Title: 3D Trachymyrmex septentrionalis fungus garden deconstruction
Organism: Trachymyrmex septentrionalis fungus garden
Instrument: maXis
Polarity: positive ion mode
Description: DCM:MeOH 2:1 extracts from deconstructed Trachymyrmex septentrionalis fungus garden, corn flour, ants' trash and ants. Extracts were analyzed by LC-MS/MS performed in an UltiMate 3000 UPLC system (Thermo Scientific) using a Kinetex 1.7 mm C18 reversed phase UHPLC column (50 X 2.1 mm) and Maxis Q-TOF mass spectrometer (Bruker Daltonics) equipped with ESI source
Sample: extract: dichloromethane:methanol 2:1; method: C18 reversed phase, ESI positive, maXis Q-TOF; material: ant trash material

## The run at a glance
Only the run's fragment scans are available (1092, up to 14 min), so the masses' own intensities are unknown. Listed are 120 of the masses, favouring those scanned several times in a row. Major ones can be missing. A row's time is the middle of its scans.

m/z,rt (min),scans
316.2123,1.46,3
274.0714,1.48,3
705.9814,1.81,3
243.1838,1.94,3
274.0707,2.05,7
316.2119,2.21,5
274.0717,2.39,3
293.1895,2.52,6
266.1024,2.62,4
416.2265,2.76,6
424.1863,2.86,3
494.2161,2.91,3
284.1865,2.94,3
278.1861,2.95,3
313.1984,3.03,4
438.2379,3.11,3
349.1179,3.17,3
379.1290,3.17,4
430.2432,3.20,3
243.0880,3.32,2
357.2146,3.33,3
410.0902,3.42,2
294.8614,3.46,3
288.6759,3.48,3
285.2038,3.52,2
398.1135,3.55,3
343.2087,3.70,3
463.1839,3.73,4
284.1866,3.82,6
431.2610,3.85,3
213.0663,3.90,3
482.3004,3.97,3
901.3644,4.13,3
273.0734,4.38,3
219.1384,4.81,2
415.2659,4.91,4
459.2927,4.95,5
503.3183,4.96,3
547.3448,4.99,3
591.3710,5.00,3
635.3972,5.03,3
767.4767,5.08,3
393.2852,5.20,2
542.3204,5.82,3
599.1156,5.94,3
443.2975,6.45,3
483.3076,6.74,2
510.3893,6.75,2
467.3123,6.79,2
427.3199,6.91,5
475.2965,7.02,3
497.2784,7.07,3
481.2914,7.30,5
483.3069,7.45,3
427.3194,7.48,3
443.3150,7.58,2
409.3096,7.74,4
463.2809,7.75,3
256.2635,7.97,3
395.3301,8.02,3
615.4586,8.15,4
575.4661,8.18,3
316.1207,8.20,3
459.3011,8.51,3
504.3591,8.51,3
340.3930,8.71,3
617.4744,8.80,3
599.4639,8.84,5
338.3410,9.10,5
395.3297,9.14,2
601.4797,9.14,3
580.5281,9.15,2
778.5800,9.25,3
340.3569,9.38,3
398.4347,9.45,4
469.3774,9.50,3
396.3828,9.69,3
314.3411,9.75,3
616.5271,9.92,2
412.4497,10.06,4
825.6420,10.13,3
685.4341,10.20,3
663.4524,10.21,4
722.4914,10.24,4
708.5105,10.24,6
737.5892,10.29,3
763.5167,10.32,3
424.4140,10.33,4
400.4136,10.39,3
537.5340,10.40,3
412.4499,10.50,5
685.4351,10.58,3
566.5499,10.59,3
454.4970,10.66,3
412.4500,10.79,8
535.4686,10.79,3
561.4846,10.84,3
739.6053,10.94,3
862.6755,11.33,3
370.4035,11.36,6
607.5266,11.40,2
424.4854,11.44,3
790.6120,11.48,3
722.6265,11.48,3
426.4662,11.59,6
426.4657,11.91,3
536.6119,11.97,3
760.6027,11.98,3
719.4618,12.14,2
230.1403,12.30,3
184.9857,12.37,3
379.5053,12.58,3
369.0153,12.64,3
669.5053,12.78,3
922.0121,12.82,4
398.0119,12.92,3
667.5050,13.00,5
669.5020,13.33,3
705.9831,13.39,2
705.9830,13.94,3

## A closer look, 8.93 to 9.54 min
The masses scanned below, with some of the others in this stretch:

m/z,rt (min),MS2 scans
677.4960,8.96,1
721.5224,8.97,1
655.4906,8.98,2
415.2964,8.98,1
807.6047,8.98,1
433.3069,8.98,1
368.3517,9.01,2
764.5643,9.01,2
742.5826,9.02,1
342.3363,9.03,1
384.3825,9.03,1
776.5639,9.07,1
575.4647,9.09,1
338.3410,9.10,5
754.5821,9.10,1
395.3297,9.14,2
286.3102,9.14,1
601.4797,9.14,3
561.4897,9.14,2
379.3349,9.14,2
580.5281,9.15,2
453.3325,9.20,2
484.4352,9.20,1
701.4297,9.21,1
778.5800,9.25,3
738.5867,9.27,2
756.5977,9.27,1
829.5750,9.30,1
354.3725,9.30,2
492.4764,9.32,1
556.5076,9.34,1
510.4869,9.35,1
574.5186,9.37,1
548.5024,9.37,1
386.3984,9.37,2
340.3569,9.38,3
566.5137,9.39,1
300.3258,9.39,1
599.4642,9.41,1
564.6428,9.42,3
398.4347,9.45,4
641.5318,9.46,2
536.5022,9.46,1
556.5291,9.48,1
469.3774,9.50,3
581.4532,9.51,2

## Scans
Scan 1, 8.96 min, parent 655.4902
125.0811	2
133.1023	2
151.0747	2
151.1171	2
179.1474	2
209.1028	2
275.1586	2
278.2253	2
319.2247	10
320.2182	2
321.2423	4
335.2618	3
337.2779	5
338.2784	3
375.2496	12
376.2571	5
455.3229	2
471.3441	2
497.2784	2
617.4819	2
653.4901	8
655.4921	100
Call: Tentative composition C39H68NaO6+. This spectrum alone may not be enough to confirm it.

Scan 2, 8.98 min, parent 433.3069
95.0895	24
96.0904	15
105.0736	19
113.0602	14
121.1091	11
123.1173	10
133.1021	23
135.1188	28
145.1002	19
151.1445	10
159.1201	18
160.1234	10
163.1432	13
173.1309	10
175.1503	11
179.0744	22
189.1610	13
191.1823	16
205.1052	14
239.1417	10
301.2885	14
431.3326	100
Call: Low-mass fragments fit 133.1021 C10H13+, 123.1173 C9H15+.

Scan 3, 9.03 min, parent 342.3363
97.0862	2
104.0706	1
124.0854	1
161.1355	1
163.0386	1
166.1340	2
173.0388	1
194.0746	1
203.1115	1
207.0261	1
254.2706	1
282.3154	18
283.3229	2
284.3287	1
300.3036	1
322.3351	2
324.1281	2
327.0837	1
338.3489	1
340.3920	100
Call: Likely formula C21H43NO2 ([M+H]+, ion C21H44NO2+). Much of the strong signal is not assigned to this ion.

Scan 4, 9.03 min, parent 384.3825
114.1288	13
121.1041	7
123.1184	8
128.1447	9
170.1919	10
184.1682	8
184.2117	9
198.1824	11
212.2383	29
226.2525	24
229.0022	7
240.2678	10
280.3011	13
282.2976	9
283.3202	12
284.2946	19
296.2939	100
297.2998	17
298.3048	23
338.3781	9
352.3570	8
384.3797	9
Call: The ion is C24H50NO2+.
Peaks: 114.1288 C7H16N+ | 128.1447 C8H18N+ | 170.1919 C11H24N+ | 212.2383 C14H30N+ | 226.2525 C15H32N+ | 240.2678 C16H34N+ | 280.3011 C19H38N+ | 284.2946 C18H38NO+ | 296.2939 C19H38NO+ (C5H12O lost) | 338.3781 C23H48N+ (CH2O2 lost) | 352.3570 C23H46NO+ (CH4O lost)

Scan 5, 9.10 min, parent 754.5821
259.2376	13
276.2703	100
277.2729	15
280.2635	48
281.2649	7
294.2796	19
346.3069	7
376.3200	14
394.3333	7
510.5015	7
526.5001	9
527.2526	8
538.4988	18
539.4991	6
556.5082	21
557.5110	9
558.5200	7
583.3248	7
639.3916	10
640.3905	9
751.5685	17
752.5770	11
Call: Likely formula C43H79NO9 ([M+H]+, ion C43H80NO9+).
Peaks: 276.2703 C19H34N+ | 280.2635 C18H34NO+ | 294.2796 C19H36NO+ | 394.3333 C24H44NO3+ | 526.5001 C36H64NO+

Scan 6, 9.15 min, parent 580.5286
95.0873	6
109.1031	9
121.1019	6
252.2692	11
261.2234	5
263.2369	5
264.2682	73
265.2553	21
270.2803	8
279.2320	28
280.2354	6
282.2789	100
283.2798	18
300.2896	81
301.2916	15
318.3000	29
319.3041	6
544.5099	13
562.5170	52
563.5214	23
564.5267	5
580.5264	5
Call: Likely formula C36H69NO4 ([M+H]+, ion C36H70NO4+).
Peaks: 121.1019 C9H13+ | 252.2692 C17H34N+ | 261.2234 C18H29O+ | 263.2369 C18H31O+ | 264.2682 C18H34N+ | 265.2553 C18H33O+ | 270.2803 C17H36NO+ | 279.2320 C18H31O2+ | 282.2789 C18H36NO+ | 300.2896 C18H38NO2+ | 318.3000 C18H40NO3+ | 544.5099 C36H66NO2+ (2 H2O lost) | 580.5264 precursor

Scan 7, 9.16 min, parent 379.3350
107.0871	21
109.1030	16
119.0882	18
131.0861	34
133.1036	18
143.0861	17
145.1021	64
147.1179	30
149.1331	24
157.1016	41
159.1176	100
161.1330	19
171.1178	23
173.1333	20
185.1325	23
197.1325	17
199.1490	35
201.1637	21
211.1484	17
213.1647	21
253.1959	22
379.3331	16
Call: The ion is C28H43+. Class: Steroids and steroid derivatives.
Peaks: 131.0861 C10H11+ | 143.0861 C11H11+ | 145.1021 C11H13+ | 147.1179 C11H15+ | 149.1331 C11H17+ | 157.1016 C12H13+ | 159.1176 C12H15+ | 161.1330 C12H17+ | 171.1178 C13H15+ | 173.1333 C13H17+ | 185.1325 C14H17+ | 197.1325 C15H17+ | 199.1490 C15H19+ | 201.1637 C15H21+ | 211.1484 C16H19+ | 213.1647 C16H21+ | 253.1959 C19H25+ | 379.3331 precursor

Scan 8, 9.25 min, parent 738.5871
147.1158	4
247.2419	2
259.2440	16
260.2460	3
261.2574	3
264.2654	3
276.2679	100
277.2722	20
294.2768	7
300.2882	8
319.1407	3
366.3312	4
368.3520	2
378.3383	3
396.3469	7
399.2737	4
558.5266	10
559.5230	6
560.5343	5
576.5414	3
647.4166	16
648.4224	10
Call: The ion is C43H80NO8+. Class: Sphingolipids.
Peaks: 259.2440 C19H31+ | 276.2679 C19H34N+ | 396.3469 C24H46NO3+ | 558.5266 C37H68NO2+ | 559.5230 C41H67+

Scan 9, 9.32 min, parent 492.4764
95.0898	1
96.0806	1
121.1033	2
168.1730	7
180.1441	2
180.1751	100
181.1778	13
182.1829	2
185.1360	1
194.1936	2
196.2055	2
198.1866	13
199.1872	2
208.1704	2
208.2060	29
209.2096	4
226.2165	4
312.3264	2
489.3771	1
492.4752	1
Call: A weak lead: Cer 32:1;O2, C32H63NO3, [M+H-H2O]+.
Peaks: 180.1751 C12H22N+ | 198.1866 C12H24NO+ | 208.2060 C14H26N+ | 492.4752 precursor

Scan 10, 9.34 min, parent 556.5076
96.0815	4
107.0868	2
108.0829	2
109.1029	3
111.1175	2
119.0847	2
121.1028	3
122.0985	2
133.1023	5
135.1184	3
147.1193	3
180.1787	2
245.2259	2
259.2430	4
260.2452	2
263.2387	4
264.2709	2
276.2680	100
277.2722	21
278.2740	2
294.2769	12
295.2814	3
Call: Lipid Cer 37:4;O2 (C37H67NO3, [M+H-H2O]+); chains and positions are not fixed.
Peaks: 133.1023 C10H13+ | 259.2430 C19H31+ | 276.2680 C19H34N+

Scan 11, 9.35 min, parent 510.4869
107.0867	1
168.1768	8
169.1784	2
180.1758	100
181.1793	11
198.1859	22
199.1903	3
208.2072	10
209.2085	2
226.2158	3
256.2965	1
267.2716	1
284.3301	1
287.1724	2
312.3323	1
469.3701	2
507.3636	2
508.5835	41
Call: A weak lead: Cer 32:1;O2, C32H63NO3, [M+H]+. This scan alone may not settle the call.
Peaks: 180.1758 C12H22N+ | 198.1859 C12H24NO+ | 208.2072 C14H26N+

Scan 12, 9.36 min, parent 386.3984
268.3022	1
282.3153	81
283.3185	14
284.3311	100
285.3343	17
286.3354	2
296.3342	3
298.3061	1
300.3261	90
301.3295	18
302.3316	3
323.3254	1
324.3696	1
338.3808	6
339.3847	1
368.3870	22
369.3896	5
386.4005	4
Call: Likely formula C24H51NO2 ([M+H]+, ion C24H52NO2+).
Peaks: 282.3153 C19H40N+ | 284.3311 C19H42N+ | 300.3261 C19H42NO+ (C5H10O lost) | 338.3808 C23H48N+ (CH4O2 lost) | 386.4005 precursor

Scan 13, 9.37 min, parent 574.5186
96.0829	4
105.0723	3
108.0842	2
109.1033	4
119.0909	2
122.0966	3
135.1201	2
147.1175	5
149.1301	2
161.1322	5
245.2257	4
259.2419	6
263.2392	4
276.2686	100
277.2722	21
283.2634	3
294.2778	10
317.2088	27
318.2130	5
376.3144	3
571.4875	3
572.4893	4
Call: Probably Cer 37:4;O2, C37H67NO3, as [M+H]+.
Peaks: 147.1175 C11H15+ | 161.1322 C12H17+ | 259.2419 C19H31+ | 276.2686 C19H34N+

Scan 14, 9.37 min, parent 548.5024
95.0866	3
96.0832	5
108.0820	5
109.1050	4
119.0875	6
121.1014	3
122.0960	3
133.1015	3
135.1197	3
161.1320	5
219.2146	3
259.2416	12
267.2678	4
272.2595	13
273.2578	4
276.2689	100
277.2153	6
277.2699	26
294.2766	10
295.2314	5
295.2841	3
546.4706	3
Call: The ion is C35H66NO3+. Class: Sphingolipids.
Peaks: 108.0820 C7H10N+ | 161.1320 C12H17+ | 259.2416 C19H31+ | 272.2595 C16H34NO2+ | 273.2578 C20H33+ | 276.2689 C19H34N+ | 277.2153 C18H29O2+

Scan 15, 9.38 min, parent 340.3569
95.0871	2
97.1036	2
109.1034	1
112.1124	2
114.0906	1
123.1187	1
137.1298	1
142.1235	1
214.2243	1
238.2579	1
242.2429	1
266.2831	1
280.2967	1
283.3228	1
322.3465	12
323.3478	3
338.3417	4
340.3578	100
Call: Likely formula C22H45NO ([M+H]+, ion C22H46NO+).
Peaks: 112.1124 C7H14N+ | 142.1235 C8H16NO+ | 322.3465 C22H44N+ (H2O lost) | 340.3578 precursor
Structure candidates for C22H45NO [M+H]+, most likely first: 2-[[(Z)-icos-11-enyl]amino]ethanol, CCCCCCCCC=CCCCCCCCCCCNCCO, p=28% | 3-(nonadec-1-enylamino)propan-1-ol, CCCCCCCCCCCCCCCCCC=CNCCCO, p=6% | CCCCCCCCCCCCCCCCC1CCC(O)C(C)N1 (in silico), p=3% | something else, p=63%

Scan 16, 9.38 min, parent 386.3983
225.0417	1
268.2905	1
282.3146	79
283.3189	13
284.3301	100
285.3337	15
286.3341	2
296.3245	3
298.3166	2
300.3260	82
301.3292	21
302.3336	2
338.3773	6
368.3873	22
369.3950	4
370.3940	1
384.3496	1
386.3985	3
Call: Tentative composition C24H52NO2+. Another ion of the same compound would help confirm this.

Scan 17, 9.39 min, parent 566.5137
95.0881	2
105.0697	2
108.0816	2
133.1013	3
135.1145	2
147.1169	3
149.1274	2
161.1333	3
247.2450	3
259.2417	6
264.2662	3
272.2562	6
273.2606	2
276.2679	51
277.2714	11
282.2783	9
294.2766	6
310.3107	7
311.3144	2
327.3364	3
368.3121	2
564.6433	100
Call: Tentative composition C35H68NO4+. Much of the strong signal is not assigned to this ion.

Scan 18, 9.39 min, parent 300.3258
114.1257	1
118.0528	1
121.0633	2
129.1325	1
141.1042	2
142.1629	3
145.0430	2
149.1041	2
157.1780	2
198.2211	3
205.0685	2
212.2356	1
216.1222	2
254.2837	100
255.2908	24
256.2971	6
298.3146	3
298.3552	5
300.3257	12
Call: Candidate ion formulas, none certain: C19H42NO+ 0.34. Mass differences fit C2H6O to 254.2837.

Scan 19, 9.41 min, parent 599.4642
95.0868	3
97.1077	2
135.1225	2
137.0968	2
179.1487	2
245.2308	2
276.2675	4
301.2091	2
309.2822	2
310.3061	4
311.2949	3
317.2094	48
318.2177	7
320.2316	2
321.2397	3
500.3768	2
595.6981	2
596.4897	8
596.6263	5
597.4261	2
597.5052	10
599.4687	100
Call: Tentative composition C36H64NaO5+. This scan alone may not settle the call.
Peaks: 95.0868 C7H11+ | 311.2949 C20H39O2+ | 317.2094 C18H30NaO3+ | 321.2397 C18H34NaO3+ | 599.4687 precursor

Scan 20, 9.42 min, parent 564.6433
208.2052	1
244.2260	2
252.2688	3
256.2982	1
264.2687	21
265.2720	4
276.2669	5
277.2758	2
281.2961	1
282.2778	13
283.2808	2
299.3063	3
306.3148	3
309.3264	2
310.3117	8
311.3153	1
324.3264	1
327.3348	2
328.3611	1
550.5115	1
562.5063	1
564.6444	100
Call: The ion is C39H82N+.

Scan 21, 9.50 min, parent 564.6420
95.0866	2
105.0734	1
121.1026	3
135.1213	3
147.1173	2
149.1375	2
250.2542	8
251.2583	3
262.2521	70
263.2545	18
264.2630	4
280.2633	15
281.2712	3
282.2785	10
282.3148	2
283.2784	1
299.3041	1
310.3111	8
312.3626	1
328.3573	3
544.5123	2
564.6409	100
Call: Candidate ion formulas, none certain: C39H82N+ 0.24.

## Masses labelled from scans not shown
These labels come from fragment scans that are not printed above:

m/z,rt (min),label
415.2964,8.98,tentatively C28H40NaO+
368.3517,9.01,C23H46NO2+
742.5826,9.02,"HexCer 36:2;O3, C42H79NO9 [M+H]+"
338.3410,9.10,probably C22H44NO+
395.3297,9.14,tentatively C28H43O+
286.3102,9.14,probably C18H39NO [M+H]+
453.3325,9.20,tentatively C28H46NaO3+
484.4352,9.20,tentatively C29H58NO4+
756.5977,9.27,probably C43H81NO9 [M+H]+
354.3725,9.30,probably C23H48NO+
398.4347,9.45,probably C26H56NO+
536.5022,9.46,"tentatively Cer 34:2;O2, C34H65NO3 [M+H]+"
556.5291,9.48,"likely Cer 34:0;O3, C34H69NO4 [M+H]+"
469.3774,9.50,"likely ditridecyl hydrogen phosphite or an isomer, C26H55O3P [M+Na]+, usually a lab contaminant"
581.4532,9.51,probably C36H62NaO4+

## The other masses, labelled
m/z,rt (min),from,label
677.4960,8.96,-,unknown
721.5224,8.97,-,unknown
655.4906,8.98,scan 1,tentatively C39H68NaO6+
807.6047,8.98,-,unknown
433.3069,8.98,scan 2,unknown
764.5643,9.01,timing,probably [M+Na]+ of the molecule that gives 742.5826 (HexCer 36:2;O3)
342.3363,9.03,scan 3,probably C21H43NO2 [M+H]+ (the spectrum may be mixed)
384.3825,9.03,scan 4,C24H50NO2+
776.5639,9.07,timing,probably [M+Na]+ of the molecule that gives 754.5821 (C43H79NO9)
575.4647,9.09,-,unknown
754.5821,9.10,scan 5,probably C43H79NO9 [M+H]+
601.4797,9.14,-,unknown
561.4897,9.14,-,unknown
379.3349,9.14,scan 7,C28H43+
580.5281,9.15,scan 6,probably C36H69NO4 [M+H]+
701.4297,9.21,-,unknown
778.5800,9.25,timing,probably [M+Na]+ of the molecule that gives 756.5977 (C43H81NO9)
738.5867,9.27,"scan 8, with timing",probably [M+H-H2O]+ of the molecule that gives 756.5977 (C43H81NO9)
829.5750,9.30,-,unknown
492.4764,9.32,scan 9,"tentatively Cer 32:1;O2, C32H63NO3 [M+H-H2O]+"
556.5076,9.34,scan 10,"Cer 37:4;O2, C37H67NO3 [M+H-H2O]+"
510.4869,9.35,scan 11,"tentatively Cer 32:1;O2, C32H63NO3 [M+H]+"
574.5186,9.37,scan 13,"likely Cer 37:4;O2, C37H67NO3 [M+H]+"
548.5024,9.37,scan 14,C35H66NO3+
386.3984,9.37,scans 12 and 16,probably C24H51NO2 [M+H]+
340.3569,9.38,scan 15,probably C22H45NO [M+H]+
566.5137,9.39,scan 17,tentatively C35H68NO4+ (the spectrum may be mixed)
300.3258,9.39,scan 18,unknown
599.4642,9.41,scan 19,tentatively C36H64NaO5+
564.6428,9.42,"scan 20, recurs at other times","probably C39H82N+ (perhaps background, or a peak's tail)"
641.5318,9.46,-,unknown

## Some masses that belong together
- At 9.02 min, 2 masses probably come from one molecule, HexCer 36:2;O3 (C42H79NO9): 742.5826 [M+H]+ and 764.5643 [M+Na]+.
- At 9.10 min, 2 masses probably come from one molecule, C43H79NO9: 754.5821 [M+H]+ and 776.5639 [M+Na]+.
- At 9.27 min, 3 masses probably come from one molecule, C43H81NO9: 756.5977 [M+H]+, 778.5800 [M+Na]+ and 738.5867 [M+H-H2O]+.